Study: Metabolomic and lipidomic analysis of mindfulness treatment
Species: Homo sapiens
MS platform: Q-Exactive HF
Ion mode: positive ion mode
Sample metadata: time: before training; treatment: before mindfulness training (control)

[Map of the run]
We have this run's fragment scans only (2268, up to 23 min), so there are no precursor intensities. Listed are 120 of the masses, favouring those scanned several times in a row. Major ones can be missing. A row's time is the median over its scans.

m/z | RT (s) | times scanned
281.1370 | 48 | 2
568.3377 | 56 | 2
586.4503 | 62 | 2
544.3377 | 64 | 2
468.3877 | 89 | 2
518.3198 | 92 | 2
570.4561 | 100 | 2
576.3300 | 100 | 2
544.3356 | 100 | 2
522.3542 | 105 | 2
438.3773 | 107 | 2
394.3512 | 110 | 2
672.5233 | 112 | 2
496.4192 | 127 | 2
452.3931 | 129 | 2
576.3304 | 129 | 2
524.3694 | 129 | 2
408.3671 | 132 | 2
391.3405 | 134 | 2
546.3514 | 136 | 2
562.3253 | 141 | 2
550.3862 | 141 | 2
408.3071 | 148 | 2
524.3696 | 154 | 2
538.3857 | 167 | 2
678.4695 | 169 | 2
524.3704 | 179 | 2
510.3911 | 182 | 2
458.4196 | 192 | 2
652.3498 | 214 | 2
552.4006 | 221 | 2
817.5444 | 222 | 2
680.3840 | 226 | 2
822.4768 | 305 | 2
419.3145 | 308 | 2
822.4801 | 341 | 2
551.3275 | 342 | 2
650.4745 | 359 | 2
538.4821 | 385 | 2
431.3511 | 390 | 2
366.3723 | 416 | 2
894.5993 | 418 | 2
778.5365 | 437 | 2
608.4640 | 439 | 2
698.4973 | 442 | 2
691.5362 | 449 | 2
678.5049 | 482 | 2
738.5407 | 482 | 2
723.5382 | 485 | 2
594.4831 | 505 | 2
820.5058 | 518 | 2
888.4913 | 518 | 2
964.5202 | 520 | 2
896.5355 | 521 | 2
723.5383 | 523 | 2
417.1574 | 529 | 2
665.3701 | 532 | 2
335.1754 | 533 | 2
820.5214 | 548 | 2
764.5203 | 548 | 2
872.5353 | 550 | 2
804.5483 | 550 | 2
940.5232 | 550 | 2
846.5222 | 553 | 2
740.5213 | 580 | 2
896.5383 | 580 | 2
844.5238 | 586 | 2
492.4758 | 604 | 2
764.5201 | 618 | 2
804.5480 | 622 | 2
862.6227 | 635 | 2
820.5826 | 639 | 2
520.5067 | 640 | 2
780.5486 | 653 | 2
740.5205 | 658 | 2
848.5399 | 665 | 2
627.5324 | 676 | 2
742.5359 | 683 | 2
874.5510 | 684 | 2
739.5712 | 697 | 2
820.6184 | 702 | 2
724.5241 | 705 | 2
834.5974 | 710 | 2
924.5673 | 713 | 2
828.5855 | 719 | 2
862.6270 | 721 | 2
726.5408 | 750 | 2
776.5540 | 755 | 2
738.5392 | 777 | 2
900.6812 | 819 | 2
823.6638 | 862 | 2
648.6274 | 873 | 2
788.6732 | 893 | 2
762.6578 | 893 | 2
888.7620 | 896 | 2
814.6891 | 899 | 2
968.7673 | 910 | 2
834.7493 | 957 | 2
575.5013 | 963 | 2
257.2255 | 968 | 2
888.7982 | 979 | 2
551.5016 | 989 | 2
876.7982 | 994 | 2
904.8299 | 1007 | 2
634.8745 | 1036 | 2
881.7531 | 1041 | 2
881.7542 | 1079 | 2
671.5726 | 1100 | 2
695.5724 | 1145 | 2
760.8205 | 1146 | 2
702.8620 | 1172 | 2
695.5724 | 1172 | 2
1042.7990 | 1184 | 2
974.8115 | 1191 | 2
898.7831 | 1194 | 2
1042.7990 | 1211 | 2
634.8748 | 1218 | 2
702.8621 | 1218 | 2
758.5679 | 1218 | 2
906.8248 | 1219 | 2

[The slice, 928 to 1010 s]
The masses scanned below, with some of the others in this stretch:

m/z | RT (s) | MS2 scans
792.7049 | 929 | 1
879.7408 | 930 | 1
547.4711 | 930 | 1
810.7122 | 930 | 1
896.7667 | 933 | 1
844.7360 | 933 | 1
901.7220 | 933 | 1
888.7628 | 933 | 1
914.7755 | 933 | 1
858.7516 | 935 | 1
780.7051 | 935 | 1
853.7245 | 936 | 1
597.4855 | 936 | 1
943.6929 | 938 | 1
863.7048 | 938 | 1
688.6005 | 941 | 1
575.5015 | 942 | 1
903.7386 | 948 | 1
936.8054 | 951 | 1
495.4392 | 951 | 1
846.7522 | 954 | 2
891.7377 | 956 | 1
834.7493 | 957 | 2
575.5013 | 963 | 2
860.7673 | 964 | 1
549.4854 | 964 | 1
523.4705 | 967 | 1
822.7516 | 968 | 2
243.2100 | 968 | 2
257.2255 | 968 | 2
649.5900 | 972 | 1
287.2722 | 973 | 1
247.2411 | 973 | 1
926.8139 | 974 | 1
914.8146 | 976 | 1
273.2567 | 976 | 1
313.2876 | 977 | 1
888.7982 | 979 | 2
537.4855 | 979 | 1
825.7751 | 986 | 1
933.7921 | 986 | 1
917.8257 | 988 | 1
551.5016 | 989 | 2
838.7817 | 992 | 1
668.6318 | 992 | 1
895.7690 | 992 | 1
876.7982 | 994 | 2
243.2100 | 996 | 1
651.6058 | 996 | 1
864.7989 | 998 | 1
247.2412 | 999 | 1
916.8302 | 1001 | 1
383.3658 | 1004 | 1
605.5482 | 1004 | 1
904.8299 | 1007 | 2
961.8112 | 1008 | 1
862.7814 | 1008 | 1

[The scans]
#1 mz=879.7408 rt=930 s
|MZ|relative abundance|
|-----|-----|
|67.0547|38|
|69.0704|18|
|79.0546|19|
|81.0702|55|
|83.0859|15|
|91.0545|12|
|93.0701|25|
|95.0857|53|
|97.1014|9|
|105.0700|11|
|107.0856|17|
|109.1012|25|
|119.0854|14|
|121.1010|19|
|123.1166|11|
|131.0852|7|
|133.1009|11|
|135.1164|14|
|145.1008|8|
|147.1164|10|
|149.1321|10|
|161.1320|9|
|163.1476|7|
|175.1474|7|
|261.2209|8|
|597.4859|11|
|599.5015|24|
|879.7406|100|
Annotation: Tentative composition C57H99O6+. Estimated probability 0.65.
Peaks: 879.7406 C57H99O6+ precursor; 599.5015 C39H67O4+; 597.4859 C39H65O4+; 261.2209 C18H29O+; 175.1474 C13H19+; 163.1476 C12H19+; 161.1320 C12H17+; 149.1321 C11H17+; 147.1164 C11H15+; 145.1008 C11H13+; 135.1164 C10H15+; 133.1009 C10H13+; 131.0852 C10H11+; 123.1166 C9H15+; 121.1010 C9H13+; 119.0854 C9H11+; 109.1012 C8H13+; 107.0856 C8H11+; 105.0700 C8H9+; 97.1014 C7H13+; 95.0857 C7H11+; 93.0701 C7H9+; 91.0545 C7H7+; 83.0859 C6H11+; 81.0702 C6H9+; 79.0546 C6H7+; 69.0704 C5H9+; 67.0547 C5H7+

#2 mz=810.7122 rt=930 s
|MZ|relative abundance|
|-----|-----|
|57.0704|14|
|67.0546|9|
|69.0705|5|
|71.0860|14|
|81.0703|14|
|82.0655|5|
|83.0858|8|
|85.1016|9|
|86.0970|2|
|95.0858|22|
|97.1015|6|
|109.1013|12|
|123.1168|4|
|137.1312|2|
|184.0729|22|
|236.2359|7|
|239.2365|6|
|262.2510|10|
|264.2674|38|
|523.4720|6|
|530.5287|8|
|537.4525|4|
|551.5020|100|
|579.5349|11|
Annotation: Small ions: 109.1013 C8H13+, 97.1015 C7H13+, 95.0858 C7H11+, 85.1016 C6H13+, 83.0858 C6H11+, 81.0703 C6H9+, 71.0860 C5H11+, 67.0546 C5H7+, 57.0704 C4H9+. No formula scored well. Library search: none.

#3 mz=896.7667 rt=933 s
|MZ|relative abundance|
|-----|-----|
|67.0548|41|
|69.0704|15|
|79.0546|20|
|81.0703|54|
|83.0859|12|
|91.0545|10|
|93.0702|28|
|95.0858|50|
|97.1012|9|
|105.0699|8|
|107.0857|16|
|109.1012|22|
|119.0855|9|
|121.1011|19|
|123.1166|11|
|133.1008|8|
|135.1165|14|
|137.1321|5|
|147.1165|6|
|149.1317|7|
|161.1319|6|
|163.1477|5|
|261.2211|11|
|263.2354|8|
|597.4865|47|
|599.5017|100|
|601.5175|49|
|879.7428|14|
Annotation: [M+NH4]+ of TG 54:6, C57H98O6 (rule-based lipid annotation).
Peaks: 879.7428 C57H99O6+ (loss of NH3); 601.5175 C39H69O4+; 599.5017 C39H67O4+; 597.4865 C39H65O4+; 261.2211 C18H29O+; 163.1477 C12H19+; 161.1319 C12H17+; 149.1317 C11H17+; 147.1165 C11H15+; 137.1321 C10H17+; 135.1165 C10H15+; 133.1008 C10H13+; 123.1166 C9H15+; 121.1011 C9H13+; 119.0855 C9H11+; 109.1012 C8H13+; 107.0857 C8H11+; 105.0699 C8H9+; 97.1012 C7H13+; 95.0858 C7H11+; 93.0702 C7H9+; 91.0545 C7H7+; 83.0859 C6H11+; 81.0703 C6H9+; 79.0546 C6H7+; 69.0704 C5H9+; 67.0548 C5H7+

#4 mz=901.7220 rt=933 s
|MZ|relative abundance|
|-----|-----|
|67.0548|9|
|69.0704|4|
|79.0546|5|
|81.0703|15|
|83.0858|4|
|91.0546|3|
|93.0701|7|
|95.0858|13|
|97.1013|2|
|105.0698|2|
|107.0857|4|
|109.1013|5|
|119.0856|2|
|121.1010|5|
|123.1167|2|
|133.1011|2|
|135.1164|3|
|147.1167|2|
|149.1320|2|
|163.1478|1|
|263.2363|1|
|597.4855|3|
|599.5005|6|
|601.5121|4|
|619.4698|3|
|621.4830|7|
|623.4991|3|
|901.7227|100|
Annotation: Appears at about the same time as scan 3, and together they fit one molecule, C57H98O6, as [M+NH4]+ there and [M+Na]+ here. The ion is then C57H98NaO6+.
Peaks: 901.7227 C57H98NaO6+ precursor; 623.4991 C39H68NaO4+; 619.4698 C39H64NaO4+; 599.5005 C37H68NaO4+; 597.4855 C37H66NaO4+; 263.2363 C18H31O+; 163.1478 C12H19+; 149.1320 C11H17+; 147.1167 C11H15+; 135.1164 C10H15+; 133.1011 C10H13+; 123.1167 C9H15+; 121.1010 C9H13+; 119.0856 C9H11+; 109.1013 C8H13+; 107.0857 C8H11+; 105.0698 C8H9+; 97.1013 C7H13+; 95.0858 C7H11+; 93.0701 C7H9+; 91.0546 C7H7+; 83.0858 C6H11+; 81.0703 C6H9+; 79.0546 C6H7+; 69.0704 C5H9+; 67.0548 C5H7+

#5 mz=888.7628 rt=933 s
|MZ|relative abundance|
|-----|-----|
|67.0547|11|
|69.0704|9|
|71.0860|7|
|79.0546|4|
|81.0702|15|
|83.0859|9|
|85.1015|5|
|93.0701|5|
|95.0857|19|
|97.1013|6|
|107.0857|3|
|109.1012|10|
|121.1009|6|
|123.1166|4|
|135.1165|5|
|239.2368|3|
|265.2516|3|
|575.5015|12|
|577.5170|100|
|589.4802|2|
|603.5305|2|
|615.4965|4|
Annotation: The ion is C55H102NO7+.

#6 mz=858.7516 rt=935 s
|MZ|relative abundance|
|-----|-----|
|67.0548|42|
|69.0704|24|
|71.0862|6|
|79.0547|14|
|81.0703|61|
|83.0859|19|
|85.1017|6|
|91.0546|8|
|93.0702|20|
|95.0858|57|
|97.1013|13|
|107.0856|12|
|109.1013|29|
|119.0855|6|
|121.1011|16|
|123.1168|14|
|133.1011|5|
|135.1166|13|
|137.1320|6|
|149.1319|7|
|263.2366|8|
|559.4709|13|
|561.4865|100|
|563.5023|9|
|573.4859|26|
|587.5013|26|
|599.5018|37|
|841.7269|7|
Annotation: [M+NH4]+ of TG 51:4, C54H96O6 (rule-based lipid annotation).
Peaks: 841.7269 C54H97O6+ (loss of NH3); 599.5018 C39H67O4+; 573.4859 C37H65O4+; 563.5023 C36H67O4+; 561.4865 C36H65O4+; 559.4709 C36H63O4+; 263.2366 C18H31O+; 149.1319 C11H17+; 137.1320 C10H17+; 135.1166 C10H15+; 133.1011 C10H13+; 123.1168 C9H15+; 121.1011 C9H13+; 119.0855 C9H11+; 109.1013 C8H13+; 107.0856 C8H11+; 97.1013 C7H13+; 95.0858 C7H11+; 93.0702 C7H9+; 91.0546 C7H7+; 85.1017 C6H13+; 83.0859 C6H11+; 81.0703 C6H9+; 79.0547 C6H7+; 71.0862 C5H11+; 69.0704 C5H9+; 67.0548 C5H7+

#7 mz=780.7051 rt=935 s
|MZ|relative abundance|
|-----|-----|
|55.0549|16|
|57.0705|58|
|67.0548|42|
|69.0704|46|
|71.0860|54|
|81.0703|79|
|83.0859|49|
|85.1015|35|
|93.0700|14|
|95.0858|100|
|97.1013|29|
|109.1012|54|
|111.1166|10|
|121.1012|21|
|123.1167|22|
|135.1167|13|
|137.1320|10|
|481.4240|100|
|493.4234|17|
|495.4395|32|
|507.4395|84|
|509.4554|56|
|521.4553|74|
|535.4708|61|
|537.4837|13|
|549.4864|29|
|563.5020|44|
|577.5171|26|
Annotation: [M+NH4]+ of TG 45:1, C48H90O6 (rule-based lipid annotation). Only the total of carbons and double bonds is known.
Peaks: 563.5020 C36H67O4+; 549.4864 C35H65O4+; 535.4708 C34H63O4+; 521.4553 C33H61O4+; 509.4554 C32H61O4+; 507.4395 C32H59O4+; 495.4395 C31H59O4+; 481.4240 C30H57O4+; 137.1320 C10H17+; 135.1167 C10H15+; 123.1167 C9H15+; 121.1012 C9H13+; 111.1166 C8H15+; 109.1012 C8H13+; 97.1013 C7H13+; 95.0858 C7H11+; 93.0700 C7H9+; 85.1015 C6H13+; 83.0859 C6H11+; 81.0703 C6H9+; 71.0860 C5H11+; 69.0704 C5H9+; 67.0548 C5H7+; 57.0705 C4H9+; 55.0549 C4H7+

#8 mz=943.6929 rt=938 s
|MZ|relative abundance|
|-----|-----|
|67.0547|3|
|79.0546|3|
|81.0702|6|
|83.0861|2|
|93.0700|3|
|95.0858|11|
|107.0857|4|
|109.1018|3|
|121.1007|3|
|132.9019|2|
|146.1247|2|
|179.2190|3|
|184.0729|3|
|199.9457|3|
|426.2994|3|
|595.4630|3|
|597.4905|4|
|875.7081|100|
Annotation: Small ions: 95.0858 C7H11+, 81.0702 C6H9+. No formula scored well. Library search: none.

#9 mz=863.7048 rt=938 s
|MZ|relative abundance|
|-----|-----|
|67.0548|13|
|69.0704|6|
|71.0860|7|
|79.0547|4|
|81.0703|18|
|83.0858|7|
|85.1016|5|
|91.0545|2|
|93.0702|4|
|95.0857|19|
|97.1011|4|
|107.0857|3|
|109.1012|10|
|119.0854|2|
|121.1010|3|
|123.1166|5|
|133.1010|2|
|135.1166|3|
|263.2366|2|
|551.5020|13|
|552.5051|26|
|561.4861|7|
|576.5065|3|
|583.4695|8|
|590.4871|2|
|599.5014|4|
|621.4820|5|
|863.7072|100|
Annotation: Elutes with scan 6, and the two masses fit one molecule, C54H96O6, as [M+NH4]+ there and [M+Na]+ here. The ion is then C54H96NaO6+.
Peaks: 863.7072 C54H96NaO6+ precursor; 599.5014 C37H68NaO4+; 583.4695 C36H64NaO4+; 263.2366 C18H31O+; 135.1166 C10H15+; 133.1010 C10H13+; 123.1166 C9H15+; 121.1010 C9H13+; 119.0854 C9H11+; 109.1012 C8H13+; 107.0857 C8H11+; 97.1011 C7H13+; 95.0857 C7H11+; 93.0702 C7H9+; 91.0545 C7H7+; 85.1016 C6H13+; 83.0858 C6H11+; 81.0703 C6H9+; 79.0547 C6H7+; 71.0860 C5H11+; 69.0704 C5H9+; 67.0548 C5H7+

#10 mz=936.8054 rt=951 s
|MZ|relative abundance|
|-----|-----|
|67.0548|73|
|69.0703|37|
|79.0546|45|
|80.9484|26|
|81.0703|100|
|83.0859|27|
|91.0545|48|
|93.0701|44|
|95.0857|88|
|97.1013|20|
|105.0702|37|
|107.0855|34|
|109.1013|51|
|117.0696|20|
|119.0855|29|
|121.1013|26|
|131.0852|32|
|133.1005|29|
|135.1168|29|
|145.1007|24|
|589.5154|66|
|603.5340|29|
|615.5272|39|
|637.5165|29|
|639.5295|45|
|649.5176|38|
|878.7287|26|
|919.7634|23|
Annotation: Small ions: 145.1007 C11H13+, 135.1168 C10H15+, 131.0852 C10H11+, 121.1013 C9H13+, 119.0855 C9H11+, 117.0696 C9H9+, 109.1013 C8H13+, 107.0855 C8H11+, 105.0702 C8H9+, 97.1013 C7H13+, 95.0857 C7H11+, 93.0701 C7H9+, 91.0545 C7H7+, 83.0859 C6H11+, 81.0703 C6H9+, 79.0546 C6H7+, 69.0703 C5H9+, 67.0548 C5H7+. Commonly read as 91.0545 (benzyl or tropylium), though other structures fit. No formula scored well. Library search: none.

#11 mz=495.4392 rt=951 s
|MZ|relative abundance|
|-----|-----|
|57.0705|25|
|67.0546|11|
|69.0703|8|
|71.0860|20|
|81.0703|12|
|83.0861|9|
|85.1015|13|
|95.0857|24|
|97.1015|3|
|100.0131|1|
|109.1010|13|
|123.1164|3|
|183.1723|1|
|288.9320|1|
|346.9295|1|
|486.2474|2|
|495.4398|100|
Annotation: Tentative composition C31H59O4+.
Peaks: 495.4398 C31H59O4+ precursor; 123.1164 C9H15+; 109.1010 C8H13+; 97.1015 C7H13+; 95.0857 C7H11+; 85.1015 C6H13+; 83.0861 C6H11+; 81.0703 C6H9+; 71.0860 C5H11+; 69.0703 C5H9+; 67.0546 C5H7+; 57.0705 C4H9+

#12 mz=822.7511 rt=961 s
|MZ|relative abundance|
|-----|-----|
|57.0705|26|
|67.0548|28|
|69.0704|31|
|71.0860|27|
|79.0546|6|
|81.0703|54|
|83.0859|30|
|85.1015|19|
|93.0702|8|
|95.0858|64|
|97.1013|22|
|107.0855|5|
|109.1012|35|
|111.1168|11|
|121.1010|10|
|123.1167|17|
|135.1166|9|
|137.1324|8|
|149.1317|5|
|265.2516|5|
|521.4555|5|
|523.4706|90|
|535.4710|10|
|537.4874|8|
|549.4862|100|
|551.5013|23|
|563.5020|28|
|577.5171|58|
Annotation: [M+NH4]+ of TG 48:1, C51H96O6 (rule-based lipid annotation). Sum composition; the individual chains are not resolved.
Peaks: 563.5020 C36H67O4+; 549.4862 C35H65O4+; 537.4874 C34H65O4+; 535.4710 C34H63O4+; 523.4706 C33H63O4+; 521.4555 C33H61O4+; 149.1317 C11H17+; 137.1324 C10H17+; 135.1166 C10H15+; 123.1167 C9H15+; 121.1010 C9H13+; 111.1168 C8H15+; 109.1012 C8H13+; 107.0855 C8H11+; 97.1013 C7H13+; 95.0858 C7H11+; 93.0702 C7H9+; 85.1015 C6H13+; 83.0859 C6H11+; 81.0703 C6H9+; 79.0546 C6H7+; 71.0860 C5H11+; 69.0704 C5H9+; 67.0548 C5H7+; 57.0705 C4H9+

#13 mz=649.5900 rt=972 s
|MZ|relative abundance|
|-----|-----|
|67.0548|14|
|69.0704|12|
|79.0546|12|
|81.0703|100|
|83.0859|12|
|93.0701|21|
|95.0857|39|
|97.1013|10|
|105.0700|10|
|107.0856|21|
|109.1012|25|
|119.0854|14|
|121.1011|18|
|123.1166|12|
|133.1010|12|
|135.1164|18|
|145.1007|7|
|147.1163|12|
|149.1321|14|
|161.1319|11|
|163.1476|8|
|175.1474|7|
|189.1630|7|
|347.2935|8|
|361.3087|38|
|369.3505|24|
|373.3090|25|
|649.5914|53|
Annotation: A weak lead: CE 18:2, C45H76O2, [M+H]+. Estimated probability 0.54.
Peaks: 649.5914 C45H77O2+ precursor; 373.3090 C25H41O2+; 369.3505 C27H45+; 347.2935 C23H39O2+; 189.1630 C14H21+; 175.1474 C13H19+; 163.1476 C12H19+; 161.1319 C12H17+; 149.1321 C11H17+; 147.1163 C11H15+; 145.1007 C11H13+; 135.1164 C10H15+; 133.1010 C10H13+; 123.1166 C9H15+; 121.1011 C9H13+; 119.0854 C9H11+; 109.1012 C8H13+; 107.0856 C8H11+; 105.0700 C8H9+; 97.1013 C7H13+; 95.0857 C7H11+; 93.0701 C7H9+; 83.0859 C6H11+; 81.0703 C6H9+; 79.0546 C6H7+; 69.0704 C5H9+; 67.0548 C5H7+

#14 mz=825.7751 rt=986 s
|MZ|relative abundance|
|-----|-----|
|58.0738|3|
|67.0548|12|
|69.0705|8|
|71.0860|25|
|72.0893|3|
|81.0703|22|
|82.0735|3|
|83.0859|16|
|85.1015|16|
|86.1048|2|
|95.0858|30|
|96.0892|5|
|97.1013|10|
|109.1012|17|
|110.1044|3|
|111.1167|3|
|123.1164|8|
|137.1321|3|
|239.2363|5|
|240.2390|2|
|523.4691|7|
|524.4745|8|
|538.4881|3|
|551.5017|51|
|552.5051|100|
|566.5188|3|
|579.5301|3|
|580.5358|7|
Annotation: Small ions: 123.1164 C9H15+, 109.1012 C8H13+, 97.1013 C7H13+, 95.0858 C7H11+, 85.1015 C6H13+, 83.0859 C6H11+, 81.0703 C6H9+, 71.0860 C5H11+, 69.0705 C5H9+, 67.0548 C5H7+. No formula scored well. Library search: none.

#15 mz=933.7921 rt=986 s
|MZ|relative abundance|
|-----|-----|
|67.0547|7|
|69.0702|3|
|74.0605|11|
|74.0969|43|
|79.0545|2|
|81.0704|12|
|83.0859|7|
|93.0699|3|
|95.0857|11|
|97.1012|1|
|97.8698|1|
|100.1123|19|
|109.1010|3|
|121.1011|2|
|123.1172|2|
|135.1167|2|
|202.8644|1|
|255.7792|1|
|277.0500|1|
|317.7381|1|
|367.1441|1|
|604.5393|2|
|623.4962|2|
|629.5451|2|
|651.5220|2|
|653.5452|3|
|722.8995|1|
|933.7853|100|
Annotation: Small ions: 121.1011 C9H13+, 109.1010 C8H13+, 100.1123 C6H14N+, 95.0857 C7H11+, 93.0699 C7H9+, 83.0859 C6H11+, 81.0704 C6H9+, 74.0969 C4H12N+, 74.0605 C3H8NO+, 69.0702 C5H9+, 67.0547 C5H7+. No formula scored well. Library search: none.

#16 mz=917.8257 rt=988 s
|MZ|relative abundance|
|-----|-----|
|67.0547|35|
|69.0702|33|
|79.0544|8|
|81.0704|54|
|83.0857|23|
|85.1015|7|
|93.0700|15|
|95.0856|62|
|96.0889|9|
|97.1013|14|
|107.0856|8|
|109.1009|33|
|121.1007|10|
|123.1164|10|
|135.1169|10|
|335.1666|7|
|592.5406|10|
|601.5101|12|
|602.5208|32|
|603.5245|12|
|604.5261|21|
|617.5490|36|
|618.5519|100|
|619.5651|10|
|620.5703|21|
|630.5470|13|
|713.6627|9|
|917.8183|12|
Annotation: The ion is C57H109N2O6+. This ion alone may not settle the call. Estimated probability 0.96.
Peaks: 917.8183 C57H109N2O6+ precursor; 630.5470 C40H72NO4+; 135.1169 C10H15+; 123.1164 C9H15+; 121.1007 C9H13+; 109.1009 C8H13+; 107.0856 C8H11+; 97.1013 C7H13+; 95.0856 C7H11+; 93.0700 C7H9+; 85.1015 C6H13+; 83.0857 C6H11+; 81.0704 C6H9+; 79.0544 C6H7+; 69.0702 C5H9+; 67.0547 C5H7+

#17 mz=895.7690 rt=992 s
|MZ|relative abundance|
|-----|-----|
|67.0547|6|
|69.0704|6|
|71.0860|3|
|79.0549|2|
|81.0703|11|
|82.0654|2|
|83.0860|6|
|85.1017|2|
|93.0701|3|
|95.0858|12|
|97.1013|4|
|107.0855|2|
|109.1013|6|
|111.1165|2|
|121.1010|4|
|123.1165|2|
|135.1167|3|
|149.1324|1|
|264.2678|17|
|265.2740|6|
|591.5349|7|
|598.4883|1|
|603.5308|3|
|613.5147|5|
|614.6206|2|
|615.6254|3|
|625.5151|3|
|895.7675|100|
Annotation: Small ions: 149.1324 C11H17+, 135.1167 C10H15+, 123.1165 C9H15+, 121.1010 C9H13+, 111.1165 C8H15+, 109.1013 C8H13+, 107.0855 C8H11+, 97.1013 C7H13+, 95.0858 C7H11+, 93.0701 C7H9+, 85.1017 C6H13+, 83.0860 C6H11+, 82.0654 C5H8N+, 81.0703 C6H9+, 79.0549 C6H7+, 71.0860 C5H11+, 69.0704 C5H9+, 67.0547 C5H7+. No formula scored well. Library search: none.

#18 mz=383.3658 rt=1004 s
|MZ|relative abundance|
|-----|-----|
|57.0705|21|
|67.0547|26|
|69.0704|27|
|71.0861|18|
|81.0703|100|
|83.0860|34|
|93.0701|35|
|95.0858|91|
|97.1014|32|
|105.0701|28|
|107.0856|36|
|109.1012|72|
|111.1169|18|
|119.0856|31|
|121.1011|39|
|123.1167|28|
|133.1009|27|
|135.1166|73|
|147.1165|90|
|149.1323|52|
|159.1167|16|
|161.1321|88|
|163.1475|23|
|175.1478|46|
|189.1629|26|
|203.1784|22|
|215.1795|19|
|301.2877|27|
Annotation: Formula candidates: C28H47+, score 0.89. If C28H47+: fragment formulas: 215.1795 C16H23+, 175.1478 C13H19+, 163.1475 C12H19+, 161.1321 C12H17+, 159.1167 C12H15+, 149.1323 C11H17+, 147.1165 C11H15+, 135.1166 C10H15+, 133.1009 C10H13+, 123.1167 C9H15+, 121.1011 C9H13+, 119.0856 C9H11+, 111.1169 C8H15+, 109.1012 C8H13+, 107.0856 C8H11+, 105.0701 C8H9+, 97.1014 C7H13+, 95.0858 C7H11+, 93.0701 C7H9+, 83.0860 C6H11+, 81.0703 C6H9+, 71.0861 C5H11+, 69.0704 C5H9+, 67.0547 C5H7+, 57.0705 C4H9+. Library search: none.

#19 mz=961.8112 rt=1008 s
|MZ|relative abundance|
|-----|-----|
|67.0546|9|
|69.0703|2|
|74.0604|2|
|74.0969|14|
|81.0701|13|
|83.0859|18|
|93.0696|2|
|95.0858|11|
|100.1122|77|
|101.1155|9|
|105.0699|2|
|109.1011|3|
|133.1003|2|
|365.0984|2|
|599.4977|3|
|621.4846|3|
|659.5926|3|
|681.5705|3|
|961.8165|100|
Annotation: Small ions: 100.1122 C6H14N+, 95.0858 C7H11+, 83.0859 C6H11+, 81.0701 C6H9+, 74.0969 C4H12N+, 67.0546 C5H7+. No formula scored well. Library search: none.

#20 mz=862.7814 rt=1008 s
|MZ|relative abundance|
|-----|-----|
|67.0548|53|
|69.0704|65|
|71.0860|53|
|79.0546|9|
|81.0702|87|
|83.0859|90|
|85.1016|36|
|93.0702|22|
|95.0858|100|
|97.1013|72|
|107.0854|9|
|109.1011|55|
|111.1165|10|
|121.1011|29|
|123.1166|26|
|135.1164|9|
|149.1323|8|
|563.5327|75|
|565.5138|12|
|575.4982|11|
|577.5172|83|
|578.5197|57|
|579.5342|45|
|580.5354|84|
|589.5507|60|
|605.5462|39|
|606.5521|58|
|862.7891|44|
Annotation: C54H104NO6+; most likely C54H100O6 as [M+NH4]+. No structure assigned. Estimated probability 0.76.
Peaks: 862.7891 C54H104NO6+ precursor; 579.5342 C37H71O4+; 577.5172 C37H69O4+; 149.1323 C11H17+; 135.1164 C10H15+; 123.1166 C9H15+; 121.1011 C9H13+; 111.1165 C8H15+; 109.1011 C8H13+; 107.0854 C8H11+; 97.1013 C7H13+; 95.0858 C7H11+; 93.0702 C7H9+; 85.1016 C6H13+; 83.0859 C6H11+; 81.0702 C6H9+; 79.0546 C6H7+; 71.0860 C5H11+; 69.0704 C5H9+; 67.0548 C5H7+

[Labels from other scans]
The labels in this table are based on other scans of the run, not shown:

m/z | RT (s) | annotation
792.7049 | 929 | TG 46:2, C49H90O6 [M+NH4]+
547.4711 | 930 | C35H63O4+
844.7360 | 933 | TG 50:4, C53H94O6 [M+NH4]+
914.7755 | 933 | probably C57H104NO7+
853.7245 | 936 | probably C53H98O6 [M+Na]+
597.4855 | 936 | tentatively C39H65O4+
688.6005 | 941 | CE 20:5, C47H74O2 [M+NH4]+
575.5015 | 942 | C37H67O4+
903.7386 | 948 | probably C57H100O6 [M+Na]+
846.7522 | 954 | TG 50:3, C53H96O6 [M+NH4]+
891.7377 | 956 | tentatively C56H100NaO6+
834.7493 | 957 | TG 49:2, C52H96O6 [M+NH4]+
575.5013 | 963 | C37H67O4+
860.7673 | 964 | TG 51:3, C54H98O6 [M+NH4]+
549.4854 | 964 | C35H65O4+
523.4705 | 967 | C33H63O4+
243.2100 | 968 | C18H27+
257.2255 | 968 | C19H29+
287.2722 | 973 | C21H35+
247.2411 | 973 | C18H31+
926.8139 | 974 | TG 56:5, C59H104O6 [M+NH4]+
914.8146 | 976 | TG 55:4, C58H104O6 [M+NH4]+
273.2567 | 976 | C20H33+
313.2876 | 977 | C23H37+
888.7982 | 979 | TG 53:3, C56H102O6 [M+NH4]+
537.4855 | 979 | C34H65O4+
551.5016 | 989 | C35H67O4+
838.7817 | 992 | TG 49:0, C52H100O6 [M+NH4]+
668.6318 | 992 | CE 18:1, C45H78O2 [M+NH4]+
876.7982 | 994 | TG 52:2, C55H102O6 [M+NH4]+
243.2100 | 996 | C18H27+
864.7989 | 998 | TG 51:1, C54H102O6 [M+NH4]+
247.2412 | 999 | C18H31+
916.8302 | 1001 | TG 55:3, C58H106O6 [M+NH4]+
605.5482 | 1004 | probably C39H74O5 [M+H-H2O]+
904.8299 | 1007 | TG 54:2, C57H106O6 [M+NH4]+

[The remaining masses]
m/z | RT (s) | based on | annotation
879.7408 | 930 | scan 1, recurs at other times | tentatively C57H99O6+ (perhaps background, or a peak's tail)
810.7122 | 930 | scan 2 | unknown
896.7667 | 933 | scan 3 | TG 54:6, C57H98O6 [M+NH4]+
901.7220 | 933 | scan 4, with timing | probably [M+Na]+ of the molecule that gives 896.7667 (TG 54:6)
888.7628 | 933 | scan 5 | probably C55H102NO7+
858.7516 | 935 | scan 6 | TG 51:4, C54H96O6 [M+NH4]+
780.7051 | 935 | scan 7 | TG 45:1, C48H90O6 [M+NH4]+
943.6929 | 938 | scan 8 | unknown
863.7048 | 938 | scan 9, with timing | probably [M+Na]+ of the molecule that gives 858.7516 (TG 51:4)
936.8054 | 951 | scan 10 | unknown
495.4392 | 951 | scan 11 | tentatively C31H59O4+
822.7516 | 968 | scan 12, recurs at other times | TG 48:1, C51H96O6 [M+NH4]+ (perhaps background, or a peak's tail)
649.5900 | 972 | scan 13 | tentatively CE 18:2, C45H76O2 [M+H]+
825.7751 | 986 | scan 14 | unknown
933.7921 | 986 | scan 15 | unknown
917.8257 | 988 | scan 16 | probably C57H109N2O6+
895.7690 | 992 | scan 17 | unknown
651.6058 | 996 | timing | probably [M+H]+ of the molecule that gives 668.6318 (CE 18:1)
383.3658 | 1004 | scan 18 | unknown
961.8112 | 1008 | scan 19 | unknown
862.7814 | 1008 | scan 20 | probably C54H100O6 [M+NH4]+

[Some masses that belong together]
- At 933 s, 2 masses probably come from one molecule, TG 54:6 (C57H98O6): 896.7667 [M+NH4]+ and 901.7220 [M+Na]+.
- At 935 s, 2 masses probably come from one molecule, TG 51:4 (C54H96O6): 858.7516 [M+NH4]+ and 863.7048 [M+Na]+.
- At 992 s, 2 masses probably come from one molecule, CE 18:1 (C45H78O2): 668.6318 [M+NH4]+ and 651.6058 [M+H]+.